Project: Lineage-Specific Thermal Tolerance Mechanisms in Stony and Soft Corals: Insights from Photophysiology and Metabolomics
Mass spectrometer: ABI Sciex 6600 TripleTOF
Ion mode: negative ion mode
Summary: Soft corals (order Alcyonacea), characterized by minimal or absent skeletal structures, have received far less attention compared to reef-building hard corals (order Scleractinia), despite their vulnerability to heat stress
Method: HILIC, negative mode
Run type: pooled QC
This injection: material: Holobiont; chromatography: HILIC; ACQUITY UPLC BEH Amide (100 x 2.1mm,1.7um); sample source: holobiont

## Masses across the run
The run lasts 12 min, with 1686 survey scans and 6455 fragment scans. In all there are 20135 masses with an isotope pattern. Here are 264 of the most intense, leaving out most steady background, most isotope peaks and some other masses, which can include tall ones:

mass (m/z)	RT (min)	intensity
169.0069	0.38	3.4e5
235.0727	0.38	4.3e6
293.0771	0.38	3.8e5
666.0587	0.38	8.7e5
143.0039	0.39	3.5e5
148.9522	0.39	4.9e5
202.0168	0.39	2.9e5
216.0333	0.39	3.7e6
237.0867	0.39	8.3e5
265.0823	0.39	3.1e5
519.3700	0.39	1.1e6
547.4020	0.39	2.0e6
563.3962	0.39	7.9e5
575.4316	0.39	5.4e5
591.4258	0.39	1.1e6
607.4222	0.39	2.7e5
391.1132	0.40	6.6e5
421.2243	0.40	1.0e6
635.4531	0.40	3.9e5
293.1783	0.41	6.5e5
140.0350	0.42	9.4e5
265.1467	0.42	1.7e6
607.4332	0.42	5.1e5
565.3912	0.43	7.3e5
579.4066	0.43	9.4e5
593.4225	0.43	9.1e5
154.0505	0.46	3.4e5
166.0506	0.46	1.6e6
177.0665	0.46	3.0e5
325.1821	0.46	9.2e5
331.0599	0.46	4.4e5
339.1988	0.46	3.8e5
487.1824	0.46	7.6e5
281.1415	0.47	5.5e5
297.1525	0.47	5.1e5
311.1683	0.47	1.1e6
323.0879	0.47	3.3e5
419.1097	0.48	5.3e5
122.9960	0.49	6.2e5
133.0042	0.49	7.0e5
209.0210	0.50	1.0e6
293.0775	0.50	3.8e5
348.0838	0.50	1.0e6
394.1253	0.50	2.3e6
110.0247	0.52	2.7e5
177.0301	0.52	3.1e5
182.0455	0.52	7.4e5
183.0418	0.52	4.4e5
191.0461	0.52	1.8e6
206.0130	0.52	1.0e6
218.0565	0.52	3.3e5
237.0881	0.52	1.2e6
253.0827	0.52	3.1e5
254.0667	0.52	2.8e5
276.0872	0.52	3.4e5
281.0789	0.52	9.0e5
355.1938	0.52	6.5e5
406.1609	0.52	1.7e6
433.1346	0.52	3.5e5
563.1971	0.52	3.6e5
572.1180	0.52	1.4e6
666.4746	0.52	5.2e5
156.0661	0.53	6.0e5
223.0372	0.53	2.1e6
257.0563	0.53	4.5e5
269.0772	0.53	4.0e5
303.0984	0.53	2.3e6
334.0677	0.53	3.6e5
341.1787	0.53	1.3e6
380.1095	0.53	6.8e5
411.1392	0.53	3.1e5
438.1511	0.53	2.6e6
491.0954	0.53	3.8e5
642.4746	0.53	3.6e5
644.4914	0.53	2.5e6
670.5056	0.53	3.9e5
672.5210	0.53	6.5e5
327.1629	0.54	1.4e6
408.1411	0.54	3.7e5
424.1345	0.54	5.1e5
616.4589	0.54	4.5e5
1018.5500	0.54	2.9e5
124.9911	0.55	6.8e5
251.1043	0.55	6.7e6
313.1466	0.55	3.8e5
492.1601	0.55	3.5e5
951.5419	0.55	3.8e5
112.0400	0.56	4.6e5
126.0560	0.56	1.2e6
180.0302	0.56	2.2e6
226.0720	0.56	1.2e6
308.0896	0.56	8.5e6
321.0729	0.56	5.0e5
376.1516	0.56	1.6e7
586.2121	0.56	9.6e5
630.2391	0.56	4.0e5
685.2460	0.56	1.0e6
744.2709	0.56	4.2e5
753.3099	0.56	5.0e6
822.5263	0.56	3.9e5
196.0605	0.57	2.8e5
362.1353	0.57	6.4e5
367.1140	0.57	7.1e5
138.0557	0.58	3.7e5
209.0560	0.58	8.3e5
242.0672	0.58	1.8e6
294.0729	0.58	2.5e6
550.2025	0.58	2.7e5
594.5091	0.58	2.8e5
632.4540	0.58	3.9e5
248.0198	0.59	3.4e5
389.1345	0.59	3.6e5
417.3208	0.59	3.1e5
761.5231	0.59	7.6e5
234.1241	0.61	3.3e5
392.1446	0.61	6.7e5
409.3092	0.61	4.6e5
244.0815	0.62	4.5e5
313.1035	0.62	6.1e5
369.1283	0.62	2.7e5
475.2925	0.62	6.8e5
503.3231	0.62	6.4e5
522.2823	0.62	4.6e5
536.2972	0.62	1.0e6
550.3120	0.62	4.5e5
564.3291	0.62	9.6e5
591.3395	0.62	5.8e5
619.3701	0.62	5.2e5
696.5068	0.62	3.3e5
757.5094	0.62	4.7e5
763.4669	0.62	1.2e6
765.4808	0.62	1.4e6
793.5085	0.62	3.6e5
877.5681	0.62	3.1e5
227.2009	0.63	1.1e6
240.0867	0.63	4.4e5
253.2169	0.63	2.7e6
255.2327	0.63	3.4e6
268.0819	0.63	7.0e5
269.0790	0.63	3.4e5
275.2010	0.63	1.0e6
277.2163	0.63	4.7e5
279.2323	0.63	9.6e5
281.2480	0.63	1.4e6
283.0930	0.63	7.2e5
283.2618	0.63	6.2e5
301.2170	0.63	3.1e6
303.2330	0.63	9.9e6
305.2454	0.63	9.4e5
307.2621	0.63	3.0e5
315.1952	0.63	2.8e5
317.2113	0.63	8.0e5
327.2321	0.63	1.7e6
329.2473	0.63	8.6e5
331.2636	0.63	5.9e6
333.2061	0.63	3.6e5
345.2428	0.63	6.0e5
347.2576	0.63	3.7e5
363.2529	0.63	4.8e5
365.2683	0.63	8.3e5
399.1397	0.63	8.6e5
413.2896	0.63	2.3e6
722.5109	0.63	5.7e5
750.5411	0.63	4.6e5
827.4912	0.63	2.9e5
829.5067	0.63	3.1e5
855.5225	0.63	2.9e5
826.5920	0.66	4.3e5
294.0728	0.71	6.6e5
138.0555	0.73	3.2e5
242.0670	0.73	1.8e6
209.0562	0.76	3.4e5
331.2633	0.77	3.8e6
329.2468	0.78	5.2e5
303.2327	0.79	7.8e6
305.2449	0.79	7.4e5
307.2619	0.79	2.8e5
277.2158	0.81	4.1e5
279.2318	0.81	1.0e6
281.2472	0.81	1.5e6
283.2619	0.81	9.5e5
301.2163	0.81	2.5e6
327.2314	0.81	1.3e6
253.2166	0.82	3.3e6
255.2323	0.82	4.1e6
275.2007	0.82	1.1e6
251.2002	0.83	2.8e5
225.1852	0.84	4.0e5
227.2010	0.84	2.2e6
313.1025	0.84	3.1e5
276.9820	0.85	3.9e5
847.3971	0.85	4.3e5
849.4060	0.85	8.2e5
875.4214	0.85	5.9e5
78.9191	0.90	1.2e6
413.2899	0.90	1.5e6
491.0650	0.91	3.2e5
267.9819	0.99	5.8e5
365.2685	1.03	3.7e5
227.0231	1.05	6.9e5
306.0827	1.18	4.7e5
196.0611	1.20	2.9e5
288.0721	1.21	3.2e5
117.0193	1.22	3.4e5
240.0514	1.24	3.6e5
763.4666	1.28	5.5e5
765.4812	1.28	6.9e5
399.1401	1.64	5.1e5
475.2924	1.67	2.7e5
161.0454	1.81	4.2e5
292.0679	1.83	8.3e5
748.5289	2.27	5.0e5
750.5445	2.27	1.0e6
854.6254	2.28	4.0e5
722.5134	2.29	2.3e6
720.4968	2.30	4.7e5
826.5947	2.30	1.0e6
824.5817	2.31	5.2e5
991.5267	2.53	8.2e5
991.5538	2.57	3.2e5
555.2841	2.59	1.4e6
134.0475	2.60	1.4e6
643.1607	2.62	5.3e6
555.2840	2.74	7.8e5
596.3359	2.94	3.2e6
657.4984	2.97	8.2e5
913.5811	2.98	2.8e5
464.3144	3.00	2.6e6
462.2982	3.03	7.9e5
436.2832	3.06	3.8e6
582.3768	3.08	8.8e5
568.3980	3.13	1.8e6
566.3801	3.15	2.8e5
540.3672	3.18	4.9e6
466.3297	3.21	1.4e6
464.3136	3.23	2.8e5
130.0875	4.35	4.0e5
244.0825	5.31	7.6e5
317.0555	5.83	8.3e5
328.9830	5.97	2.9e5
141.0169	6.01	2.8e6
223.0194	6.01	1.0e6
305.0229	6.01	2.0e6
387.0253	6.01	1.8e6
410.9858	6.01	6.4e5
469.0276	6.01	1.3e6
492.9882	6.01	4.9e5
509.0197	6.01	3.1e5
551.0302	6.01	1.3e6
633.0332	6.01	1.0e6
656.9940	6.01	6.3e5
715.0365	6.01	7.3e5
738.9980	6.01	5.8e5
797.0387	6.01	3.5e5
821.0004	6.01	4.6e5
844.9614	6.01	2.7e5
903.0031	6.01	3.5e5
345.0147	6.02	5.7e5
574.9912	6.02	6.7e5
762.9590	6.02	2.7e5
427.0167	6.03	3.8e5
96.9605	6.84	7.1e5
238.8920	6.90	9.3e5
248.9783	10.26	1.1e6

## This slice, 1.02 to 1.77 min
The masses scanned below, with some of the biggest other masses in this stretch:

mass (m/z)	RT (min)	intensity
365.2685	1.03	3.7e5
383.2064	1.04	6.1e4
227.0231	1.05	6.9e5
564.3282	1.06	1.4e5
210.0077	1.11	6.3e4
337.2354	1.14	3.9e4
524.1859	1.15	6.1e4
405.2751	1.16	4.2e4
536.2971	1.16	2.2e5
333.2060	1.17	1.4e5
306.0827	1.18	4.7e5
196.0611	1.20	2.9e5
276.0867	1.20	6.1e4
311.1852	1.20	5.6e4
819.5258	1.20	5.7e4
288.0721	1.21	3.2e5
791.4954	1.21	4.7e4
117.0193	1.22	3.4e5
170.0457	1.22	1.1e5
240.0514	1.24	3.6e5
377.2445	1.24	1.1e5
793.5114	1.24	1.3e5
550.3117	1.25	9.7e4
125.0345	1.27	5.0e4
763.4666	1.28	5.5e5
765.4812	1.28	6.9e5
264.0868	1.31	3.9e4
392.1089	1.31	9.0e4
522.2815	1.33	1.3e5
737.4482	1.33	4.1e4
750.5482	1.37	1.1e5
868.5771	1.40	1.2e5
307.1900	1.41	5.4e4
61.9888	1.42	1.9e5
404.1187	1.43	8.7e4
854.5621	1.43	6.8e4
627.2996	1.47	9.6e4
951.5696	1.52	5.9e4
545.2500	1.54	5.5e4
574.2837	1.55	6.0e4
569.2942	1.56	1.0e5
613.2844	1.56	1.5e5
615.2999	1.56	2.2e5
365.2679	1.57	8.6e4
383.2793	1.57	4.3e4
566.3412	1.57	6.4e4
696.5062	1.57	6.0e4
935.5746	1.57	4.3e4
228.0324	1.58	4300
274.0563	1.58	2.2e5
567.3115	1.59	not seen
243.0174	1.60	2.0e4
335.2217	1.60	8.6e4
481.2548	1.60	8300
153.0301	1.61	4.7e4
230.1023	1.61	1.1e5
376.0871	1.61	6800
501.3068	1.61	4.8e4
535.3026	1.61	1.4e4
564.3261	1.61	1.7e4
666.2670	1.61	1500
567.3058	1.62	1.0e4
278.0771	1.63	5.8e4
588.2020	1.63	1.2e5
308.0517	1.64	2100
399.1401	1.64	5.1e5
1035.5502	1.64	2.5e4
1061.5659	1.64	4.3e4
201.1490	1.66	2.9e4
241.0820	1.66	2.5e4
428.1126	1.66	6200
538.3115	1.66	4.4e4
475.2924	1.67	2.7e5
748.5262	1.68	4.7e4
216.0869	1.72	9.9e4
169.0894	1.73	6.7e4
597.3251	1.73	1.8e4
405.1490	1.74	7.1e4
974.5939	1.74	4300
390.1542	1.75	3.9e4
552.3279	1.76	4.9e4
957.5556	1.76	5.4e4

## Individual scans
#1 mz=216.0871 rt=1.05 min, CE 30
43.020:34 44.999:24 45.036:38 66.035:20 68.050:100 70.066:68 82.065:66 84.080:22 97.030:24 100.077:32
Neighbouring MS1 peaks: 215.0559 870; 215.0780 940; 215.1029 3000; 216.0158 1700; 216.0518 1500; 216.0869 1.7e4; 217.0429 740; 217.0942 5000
The ion is C9H14NO5-. Estimated probability 0.98.
Peak formulas, by exact mass: m/z 100.077 C5H10NO- | m/z 97.030 C5H5O2- | m/z 82.065 C5H8N- | m/z 70.066 C4H8N- | m/z 68.050 C4H6N- | m/z 66.035 C4H4N- | m/z 45.036 C2H5O- | m/z 44.999 CHO2- | m/z 43.020 C2H3O-

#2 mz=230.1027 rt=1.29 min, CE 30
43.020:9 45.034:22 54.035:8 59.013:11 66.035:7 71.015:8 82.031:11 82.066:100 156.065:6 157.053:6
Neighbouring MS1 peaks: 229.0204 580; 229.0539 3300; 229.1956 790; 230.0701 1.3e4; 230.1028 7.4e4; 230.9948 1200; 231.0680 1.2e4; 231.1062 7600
Likely formula C10H17NO5 ([M-H]-, ion C10H16NO5-). Estimated probability 0.96.
Peak formulas, by exact mass: m/z 82.066 C5H8N- | m/z 82.031 C4H4NO- | m/z 71.015 C3H3O2- | m/z 66.035 C4H4N- | m/z 59.013 C2H3O2- | m/z 54.035 C3H4N- | m/z 45.034 C2H5O- | m/z 43.020 C2H3O-
Structure candidates for C10H17NO5 [M-H]-, most likely first: CCOC(=O)C(=O)NC(CC(C)C)C(=O)O (in silico): 19% | something else: 81%

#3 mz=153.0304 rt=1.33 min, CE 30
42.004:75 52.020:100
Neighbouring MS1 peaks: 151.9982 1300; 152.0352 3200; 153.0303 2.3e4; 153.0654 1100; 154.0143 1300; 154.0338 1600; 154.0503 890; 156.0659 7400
Likely formula C6H6N2O3 ([M-H]-, ion C6H5N2O3-). Estimated probability 0.88.
Peak formulas, by exact mass: m/z 52.020 C3H2N-

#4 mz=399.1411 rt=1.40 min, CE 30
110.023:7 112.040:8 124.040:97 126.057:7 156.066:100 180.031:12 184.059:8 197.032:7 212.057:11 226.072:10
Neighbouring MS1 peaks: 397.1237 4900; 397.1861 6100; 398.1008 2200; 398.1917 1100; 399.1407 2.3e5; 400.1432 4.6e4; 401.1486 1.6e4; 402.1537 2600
Probably not a sample metabolite as such: magnesium adduct ion, MgC16H25NO9-. Estimated probability 0.58.

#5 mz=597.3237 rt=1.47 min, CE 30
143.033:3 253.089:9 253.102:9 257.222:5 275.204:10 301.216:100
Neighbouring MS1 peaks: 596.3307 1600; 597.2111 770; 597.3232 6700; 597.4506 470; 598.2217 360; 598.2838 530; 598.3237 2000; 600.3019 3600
Unassigned.

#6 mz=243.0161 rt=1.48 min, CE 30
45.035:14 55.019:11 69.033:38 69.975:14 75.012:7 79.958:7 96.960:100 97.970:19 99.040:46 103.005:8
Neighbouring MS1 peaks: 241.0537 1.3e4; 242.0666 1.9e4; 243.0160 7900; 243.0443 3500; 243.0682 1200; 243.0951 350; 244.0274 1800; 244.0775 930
Likely formula C6H12O8S ([M-H]-, ion C6H11O8S-). This scan alone may not settle the call. Estimated probability 0.92.
Peak formulas, by exact mass: m/z 103.005 C3H3O4- | m/z 96.960 HO4S- | m/z 55.019 C3H3O- | m/z 45.035 C2H5O-
Structure candidates for C6H12O8S [M-H]-, most likely first: CC1OC(OS(=O)(=O)O)C(O)C(O)C1O: 11% | CC1OC(O)C(O)C(OS(=O)(=O)O)C1O: 7% | [(2S)-3,4,5-trihydroxyoxan-2-yl]methyl hydrogen sulfate, O=S(=O)(O)OCC1OCC(O)C(O)C1O: 5% | CC(OS(=O)(=O)O)C(O)C(O)C(O)C=O: 4% | something else: 73%

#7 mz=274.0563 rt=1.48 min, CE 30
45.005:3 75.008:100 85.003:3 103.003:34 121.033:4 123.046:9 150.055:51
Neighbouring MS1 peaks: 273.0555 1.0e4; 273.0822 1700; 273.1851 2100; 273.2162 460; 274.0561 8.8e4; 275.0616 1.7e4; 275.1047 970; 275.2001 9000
Best formula C10H13NO8 as [M-H]-; not identified further.
Peak formulas, by exact mass: m/z 150.055 C8H8NO2- | m/z 123.046 C7H7O2- | m/z 103.003 C3H3O4- | m/z 75.008 C2H3O3-

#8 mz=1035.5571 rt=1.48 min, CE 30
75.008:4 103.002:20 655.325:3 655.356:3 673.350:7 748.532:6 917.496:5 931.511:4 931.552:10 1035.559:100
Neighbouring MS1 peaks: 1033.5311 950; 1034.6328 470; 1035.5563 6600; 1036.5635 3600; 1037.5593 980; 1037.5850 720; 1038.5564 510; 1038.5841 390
Small ions: 103.002 C3H3O4-, 75.008 C2H3O3-.

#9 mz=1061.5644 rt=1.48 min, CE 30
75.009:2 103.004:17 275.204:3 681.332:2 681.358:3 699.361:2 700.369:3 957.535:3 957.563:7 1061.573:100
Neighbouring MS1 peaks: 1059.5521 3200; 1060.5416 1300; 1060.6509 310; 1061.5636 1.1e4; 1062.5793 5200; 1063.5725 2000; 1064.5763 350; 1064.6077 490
Small ions: 103.004 C3H3O4-, 75.009 C2H3O3-.

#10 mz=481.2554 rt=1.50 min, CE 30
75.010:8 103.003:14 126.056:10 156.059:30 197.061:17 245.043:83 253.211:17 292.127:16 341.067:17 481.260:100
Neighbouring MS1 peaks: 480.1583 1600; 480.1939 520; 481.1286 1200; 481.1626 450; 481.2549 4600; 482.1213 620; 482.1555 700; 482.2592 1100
Likely formula C22H43O9P ([M-H]-, ion C22H42O9P-). This scan alone may not settle the call. Estimated probability 0.82.
Peak formulas, by exact mass: m/z 481.260 precursor | m/z 197.061 C13H9O2- | m/z 103.003 C3H3O4-

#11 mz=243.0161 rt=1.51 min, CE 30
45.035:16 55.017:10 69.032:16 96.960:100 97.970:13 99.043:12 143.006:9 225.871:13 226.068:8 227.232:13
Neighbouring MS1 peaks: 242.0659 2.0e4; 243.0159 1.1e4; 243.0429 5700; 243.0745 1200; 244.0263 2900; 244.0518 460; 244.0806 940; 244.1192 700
Likely formula C6H12O8S ([M-H]-, ion C6H11O8S-). This scan alone may not settle the call. Estimated probability 0.92.
Peak formulas, by exact mass: m/z 96.960 HO4S- | m/z 45.035 C2H5O-
Structure candidates for C6H12O8S [M-H]-, most likely first: CC1OC(OS(=O)(=O)O)C(O)C(O)C1O: 11% | CC1OC(O)C(O)C(OS(=O)(=O)O)C1O: 7% | [(2S)-3,4,5-trihydroxyoxan-2-yl]methyl hydrogen sulfate, O=S(=O)(O)OCC1OCC(O)C(O)C1O: 5% | CC(OS(=O)(=O)O)C(O)C(O)C(O)C=O: 4% | something else: 73%

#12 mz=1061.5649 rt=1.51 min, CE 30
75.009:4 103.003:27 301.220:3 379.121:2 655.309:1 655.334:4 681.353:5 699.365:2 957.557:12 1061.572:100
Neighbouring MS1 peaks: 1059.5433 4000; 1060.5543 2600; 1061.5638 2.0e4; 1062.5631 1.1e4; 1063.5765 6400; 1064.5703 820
Small ions: 103.003 C3H3O4-, 75.009 C2H3O3-.

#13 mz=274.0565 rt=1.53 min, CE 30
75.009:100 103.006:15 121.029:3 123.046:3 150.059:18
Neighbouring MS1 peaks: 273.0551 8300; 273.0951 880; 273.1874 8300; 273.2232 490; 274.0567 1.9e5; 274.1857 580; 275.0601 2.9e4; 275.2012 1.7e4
Tentative formulas, best first: C11H16NO3S2- 0.11. Small ions: 75.009 C2H3O3-.

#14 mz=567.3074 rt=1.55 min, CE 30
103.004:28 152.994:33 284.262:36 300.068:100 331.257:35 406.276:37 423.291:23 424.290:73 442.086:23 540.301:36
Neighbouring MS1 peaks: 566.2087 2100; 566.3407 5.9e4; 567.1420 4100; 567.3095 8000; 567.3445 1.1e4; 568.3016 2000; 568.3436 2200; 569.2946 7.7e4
Mass differences fit HCN to 540.301. Small ions: 103.004 C3H3O4-. The spectrum may be mixed.

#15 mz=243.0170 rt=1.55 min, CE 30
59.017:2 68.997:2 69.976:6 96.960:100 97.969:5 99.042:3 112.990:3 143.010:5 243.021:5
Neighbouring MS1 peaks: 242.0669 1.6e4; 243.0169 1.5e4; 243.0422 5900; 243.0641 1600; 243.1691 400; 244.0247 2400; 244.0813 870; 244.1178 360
Likely formula C6H12O8S ([M-H]-, ion C6H11O8S-). Estimated probability 0.95.
Peak formulas, by exact mass: m/z 96.960 HO4S-
Structure candidates for C6H12O8S [M-H]-, most likely first: CC1OC(OS(=O)(=O)O)C(O)C(O)C1O: 12% | CC1OC(O)C(O)C(OS(=O)(=O)O)C1O: 7% | [(2S)-3,4,5-trihydroxyoxan-2-yl]methyl hydrogen sulfate, O=S(=O)(O)OCC1OCC(O)C(O)C1O: 6% | CC(OS(=O)(=O)O)C(O)C(O)C(O)C=O: 5% | something else: 70%

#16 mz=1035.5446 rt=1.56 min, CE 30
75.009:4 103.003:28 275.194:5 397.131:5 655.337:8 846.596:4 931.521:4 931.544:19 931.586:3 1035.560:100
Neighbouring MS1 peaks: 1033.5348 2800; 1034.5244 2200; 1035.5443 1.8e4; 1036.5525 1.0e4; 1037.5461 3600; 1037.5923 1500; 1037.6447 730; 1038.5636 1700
Small ions: 103.003 C3H3O4-, 75.009 C2H3O3-.

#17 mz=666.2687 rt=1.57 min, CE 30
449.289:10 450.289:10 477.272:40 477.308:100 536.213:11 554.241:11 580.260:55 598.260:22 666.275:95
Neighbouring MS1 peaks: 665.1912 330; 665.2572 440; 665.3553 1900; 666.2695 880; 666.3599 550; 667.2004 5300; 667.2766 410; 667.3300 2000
Tentative formulas, best first: C32H45NO12P- 0.30. The spectrum may be mixed.

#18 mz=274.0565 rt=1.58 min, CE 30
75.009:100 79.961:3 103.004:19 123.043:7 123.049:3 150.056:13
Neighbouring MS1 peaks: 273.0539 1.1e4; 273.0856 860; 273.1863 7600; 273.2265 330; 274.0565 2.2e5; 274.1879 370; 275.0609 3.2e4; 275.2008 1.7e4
Small ions: 103.004 C3H3O4-, 75.009 C2H3O3-.

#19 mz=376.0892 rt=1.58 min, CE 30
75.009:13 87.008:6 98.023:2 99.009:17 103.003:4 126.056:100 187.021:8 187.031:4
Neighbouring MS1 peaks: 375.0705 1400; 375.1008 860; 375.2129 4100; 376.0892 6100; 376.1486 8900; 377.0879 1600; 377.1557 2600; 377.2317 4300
Small ions: 87.008 C3H3O3-, 75.009 C2H3O3-. The spectrum may be mixed.

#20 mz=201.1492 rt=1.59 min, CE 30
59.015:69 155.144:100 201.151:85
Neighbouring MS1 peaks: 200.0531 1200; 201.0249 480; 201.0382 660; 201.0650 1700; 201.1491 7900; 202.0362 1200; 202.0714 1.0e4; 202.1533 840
The ion is C11H21O3-. Estimated probability 1.00.
Peak formulas, by exact mass: m/z 201.151 precursor | m/z 155.144 C10H19O-

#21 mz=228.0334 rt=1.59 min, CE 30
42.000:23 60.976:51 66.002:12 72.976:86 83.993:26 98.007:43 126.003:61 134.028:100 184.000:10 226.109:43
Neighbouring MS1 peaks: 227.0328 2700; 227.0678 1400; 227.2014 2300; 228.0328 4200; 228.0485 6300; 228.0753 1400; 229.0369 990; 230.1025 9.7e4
Likely formula C9H11NO4S ([M-H]-, ion C9H10NO4S-). Estimated probability 0.86. The spectrum may be mixed.
Peak formulas, by exact mass: m/z 126.003 C5H4NOS- | m/z 98.007 C4H4NS- | m/z 83.993 C3H2NS- | m/z 72.976 C2HOS- | m/z 60.976 CHOS- | m/z 42.000 CNO-

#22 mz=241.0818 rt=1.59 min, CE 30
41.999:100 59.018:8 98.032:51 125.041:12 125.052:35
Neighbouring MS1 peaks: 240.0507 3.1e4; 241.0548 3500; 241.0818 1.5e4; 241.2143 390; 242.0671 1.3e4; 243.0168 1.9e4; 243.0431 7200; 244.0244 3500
Likely formula C10H14N2O5 ([M-H]-, ion C10H13N2O5-). This scan alone may not settle the call. Estimated probability 0.93.
Peak formulas, by exact mass: m/z 41.999 CNO-
Structure candidates for C10H14N2O5 [M-H]-, most likely first: Thymidine, Cc1cn(C2CC(O)C(CO)O2)c(=O)[nH]c1=O: 23% | Cc1cn(CC2OCC(CO)O2)c(=O)[nH]c1=O: 6% | CC1(C2CC(O)C(CO)O2)C=NC(=O)NC1=O: 6% | Cc1cn(CC2COC(CO)O2)c(=O)[nH]c1=O: 5% | something else: 60%

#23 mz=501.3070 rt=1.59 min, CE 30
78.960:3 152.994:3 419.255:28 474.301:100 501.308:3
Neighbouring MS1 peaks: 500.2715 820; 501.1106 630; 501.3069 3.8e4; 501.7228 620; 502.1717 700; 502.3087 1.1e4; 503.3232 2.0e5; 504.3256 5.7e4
Tentative formulas, best first: C27H41N4O5- 0.16.

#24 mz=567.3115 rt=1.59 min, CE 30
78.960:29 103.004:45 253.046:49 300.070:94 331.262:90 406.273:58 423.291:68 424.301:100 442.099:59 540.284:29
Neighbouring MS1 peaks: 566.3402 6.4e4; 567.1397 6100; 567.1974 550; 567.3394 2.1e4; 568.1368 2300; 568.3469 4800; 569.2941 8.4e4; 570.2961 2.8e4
Small ions: 103.004 C3H3O4-.

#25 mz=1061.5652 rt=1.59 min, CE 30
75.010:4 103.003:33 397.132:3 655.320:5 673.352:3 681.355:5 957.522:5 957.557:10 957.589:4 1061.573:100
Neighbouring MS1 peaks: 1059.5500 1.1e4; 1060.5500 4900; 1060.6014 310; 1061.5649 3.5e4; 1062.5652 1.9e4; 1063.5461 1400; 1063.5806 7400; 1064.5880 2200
Small ions: 103.003 C3H3O4-, 75.010 C2H3O3-.

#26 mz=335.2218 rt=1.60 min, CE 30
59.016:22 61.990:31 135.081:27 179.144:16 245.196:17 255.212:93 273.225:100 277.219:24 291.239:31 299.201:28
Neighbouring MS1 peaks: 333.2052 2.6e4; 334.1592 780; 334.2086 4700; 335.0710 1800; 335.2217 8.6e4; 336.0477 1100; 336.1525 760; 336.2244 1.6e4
The ion is C20H31O4-. This scan alone may not settle the call. Much of the strong signal is not assigned to this ion.

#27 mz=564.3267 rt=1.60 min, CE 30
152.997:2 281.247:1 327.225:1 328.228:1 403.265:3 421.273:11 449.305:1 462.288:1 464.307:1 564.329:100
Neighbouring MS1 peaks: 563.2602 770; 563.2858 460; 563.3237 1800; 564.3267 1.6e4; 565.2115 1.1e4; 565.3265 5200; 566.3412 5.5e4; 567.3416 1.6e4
Likely formula C27H52NO9P ([M-H]-, ion C27H51NO9P-). Estimated probability 0.94.
Peak formulas, by exact mass: m/z 564.329 precursor | m/z 449.305 C23H46O6P- | m/z 421.273 C21H42O6P- | m/z 328.228 C14H35NO5P- | m/z 281.247 C18H33O2- | m/z 152.997 C3H6O5P-

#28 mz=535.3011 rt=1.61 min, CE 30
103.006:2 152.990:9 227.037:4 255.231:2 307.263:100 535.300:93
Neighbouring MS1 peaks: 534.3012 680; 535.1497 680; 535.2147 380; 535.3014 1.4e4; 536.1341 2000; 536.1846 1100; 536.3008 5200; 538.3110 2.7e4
Tentatively the lipid LPG 20:2 (C26H49O9P, [M-H]-). Estimated probability 0.61.
Peak formulas, by exact mass: m/z 535.300 precursor | m/z 307.263 C20H35O2-

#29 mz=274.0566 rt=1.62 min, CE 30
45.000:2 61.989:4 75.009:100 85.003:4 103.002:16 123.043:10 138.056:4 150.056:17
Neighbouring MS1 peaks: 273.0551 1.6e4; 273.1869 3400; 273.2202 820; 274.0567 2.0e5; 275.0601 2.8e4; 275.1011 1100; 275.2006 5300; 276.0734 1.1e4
Small ions: 103.002 C3H3O4-, 75.009 C2H3O3-.

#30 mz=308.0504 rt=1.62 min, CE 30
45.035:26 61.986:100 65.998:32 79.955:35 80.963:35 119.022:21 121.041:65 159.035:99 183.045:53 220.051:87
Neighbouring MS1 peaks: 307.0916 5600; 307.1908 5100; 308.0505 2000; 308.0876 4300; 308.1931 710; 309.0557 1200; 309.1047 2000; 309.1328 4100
Small ions: 45.035 C2H5O-. The spectrum may be mixed.

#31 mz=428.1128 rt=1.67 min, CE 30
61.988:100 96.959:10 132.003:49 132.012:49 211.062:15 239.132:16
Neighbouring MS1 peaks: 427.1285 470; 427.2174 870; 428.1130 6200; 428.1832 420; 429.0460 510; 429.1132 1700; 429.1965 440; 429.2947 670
Tentative formulas, best first: C17H22N3O8S- 0.29.

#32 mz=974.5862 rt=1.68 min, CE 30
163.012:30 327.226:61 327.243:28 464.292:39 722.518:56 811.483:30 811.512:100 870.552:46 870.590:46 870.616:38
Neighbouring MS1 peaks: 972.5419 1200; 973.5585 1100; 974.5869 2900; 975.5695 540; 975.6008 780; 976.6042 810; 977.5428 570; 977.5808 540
No annotation.

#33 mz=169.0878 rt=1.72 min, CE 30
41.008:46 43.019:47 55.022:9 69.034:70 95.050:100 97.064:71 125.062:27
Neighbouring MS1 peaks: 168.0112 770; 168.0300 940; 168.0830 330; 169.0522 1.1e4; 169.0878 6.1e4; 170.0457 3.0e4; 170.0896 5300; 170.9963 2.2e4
The ion is C9H13O3-. Estimated probability 1.00.
Peak formulas, by exact mass: m/z 125.062 C7H9O2- | m/z 95.050 C6H7O- | m/z 69.034 C4H5O- | m/z 43.019 C2H3O-

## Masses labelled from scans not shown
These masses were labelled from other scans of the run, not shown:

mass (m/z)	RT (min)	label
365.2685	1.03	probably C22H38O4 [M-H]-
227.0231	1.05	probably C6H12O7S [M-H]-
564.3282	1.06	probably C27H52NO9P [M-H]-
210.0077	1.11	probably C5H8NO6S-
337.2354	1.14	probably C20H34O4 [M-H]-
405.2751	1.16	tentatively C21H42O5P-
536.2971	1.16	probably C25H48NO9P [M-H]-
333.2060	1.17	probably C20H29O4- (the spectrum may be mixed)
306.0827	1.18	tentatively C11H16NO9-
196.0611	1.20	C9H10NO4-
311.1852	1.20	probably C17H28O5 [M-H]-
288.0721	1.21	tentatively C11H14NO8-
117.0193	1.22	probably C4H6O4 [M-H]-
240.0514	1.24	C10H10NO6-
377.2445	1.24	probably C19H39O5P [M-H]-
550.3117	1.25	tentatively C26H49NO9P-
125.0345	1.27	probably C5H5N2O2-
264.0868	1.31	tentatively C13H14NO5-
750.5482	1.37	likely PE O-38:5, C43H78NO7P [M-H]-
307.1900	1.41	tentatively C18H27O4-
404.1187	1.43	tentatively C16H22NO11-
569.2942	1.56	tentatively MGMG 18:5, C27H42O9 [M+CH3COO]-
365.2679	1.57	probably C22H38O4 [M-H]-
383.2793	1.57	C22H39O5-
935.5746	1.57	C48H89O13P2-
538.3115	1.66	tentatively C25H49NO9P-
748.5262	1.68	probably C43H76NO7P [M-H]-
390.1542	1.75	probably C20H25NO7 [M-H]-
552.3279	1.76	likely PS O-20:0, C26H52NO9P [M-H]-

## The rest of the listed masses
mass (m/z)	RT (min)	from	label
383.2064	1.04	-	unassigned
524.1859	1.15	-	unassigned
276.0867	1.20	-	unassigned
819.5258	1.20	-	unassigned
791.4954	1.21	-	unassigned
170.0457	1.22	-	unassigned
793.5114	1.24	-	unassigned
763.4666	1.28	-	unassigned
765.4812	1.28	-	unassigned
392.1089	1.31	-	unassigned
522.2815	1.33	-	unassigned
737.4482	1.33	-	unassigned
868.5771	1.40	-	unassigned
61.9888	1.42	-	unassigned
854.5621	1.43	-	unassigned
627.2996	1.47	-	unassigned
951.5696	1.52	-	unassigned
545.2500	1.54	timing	probably [M+Cl]- of the molecule that gives 569.2942 (tentatively MGMG 18:5)
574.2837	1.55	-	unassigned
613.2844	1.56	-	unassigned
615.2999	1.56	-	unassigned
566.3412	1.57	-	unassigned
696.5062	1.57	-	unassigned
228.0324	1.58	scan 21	probably C9H11NO4S [M-H]- (the spectrum may be mixed)
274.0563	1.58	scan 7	probably C10H13NO8 [M-H]-
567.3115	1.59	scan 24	unassigned
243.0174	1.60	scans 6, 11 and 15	probably C6H12O8S [M-H]-
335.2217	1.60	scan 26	probably C20H31O4- (the spectrum may be mixed)
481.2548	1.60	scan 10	probably C22H43O9P [M-H]-
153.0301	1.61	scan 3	probably C6H6N2O3 [M-H]-
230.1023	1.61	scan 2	probably C10H17NO5 [M-H]-
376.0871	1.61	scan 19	unassigned
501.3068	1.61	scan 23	unassigned
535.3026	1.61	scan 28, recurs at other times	tentatively LPG 20:2, C26H49O9P [M-H]- (perhaps background, or a peak's tail)
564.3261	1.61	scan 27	probably C27H52NO9P [M-H]-
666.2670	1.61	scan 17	unassigned
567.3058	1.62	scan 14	unassigned
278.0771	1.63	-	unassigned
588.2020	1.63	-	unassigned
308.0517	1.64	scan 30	unassigned
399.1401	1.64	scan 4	probably a magnesium adduct ion
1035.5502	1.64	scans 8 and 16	unassigned
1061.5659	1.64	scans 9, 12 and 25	unassigned
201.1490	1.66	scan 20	C11H21O3-
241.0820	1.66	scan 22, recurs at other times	probably C10H14N2O5 [M-H]- (perhaps background, or a peak's tail)
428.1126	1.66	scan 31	unassigned
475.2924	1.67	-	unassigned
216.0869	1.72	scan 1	C9H14NO5-
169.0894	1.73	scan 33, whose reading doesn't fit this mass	unassigned
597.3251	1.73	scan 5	unassigned
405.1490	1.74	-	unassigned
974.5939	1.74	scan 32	unassigned
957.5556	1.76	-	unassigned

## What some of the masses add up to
- At 1.56 min, 2 masses probably come from one molecule, tentatively MGMG 18:5 (C27H42O9): 569.2942 [M+CH3COO]- and 545.2500 [M+Cl]-.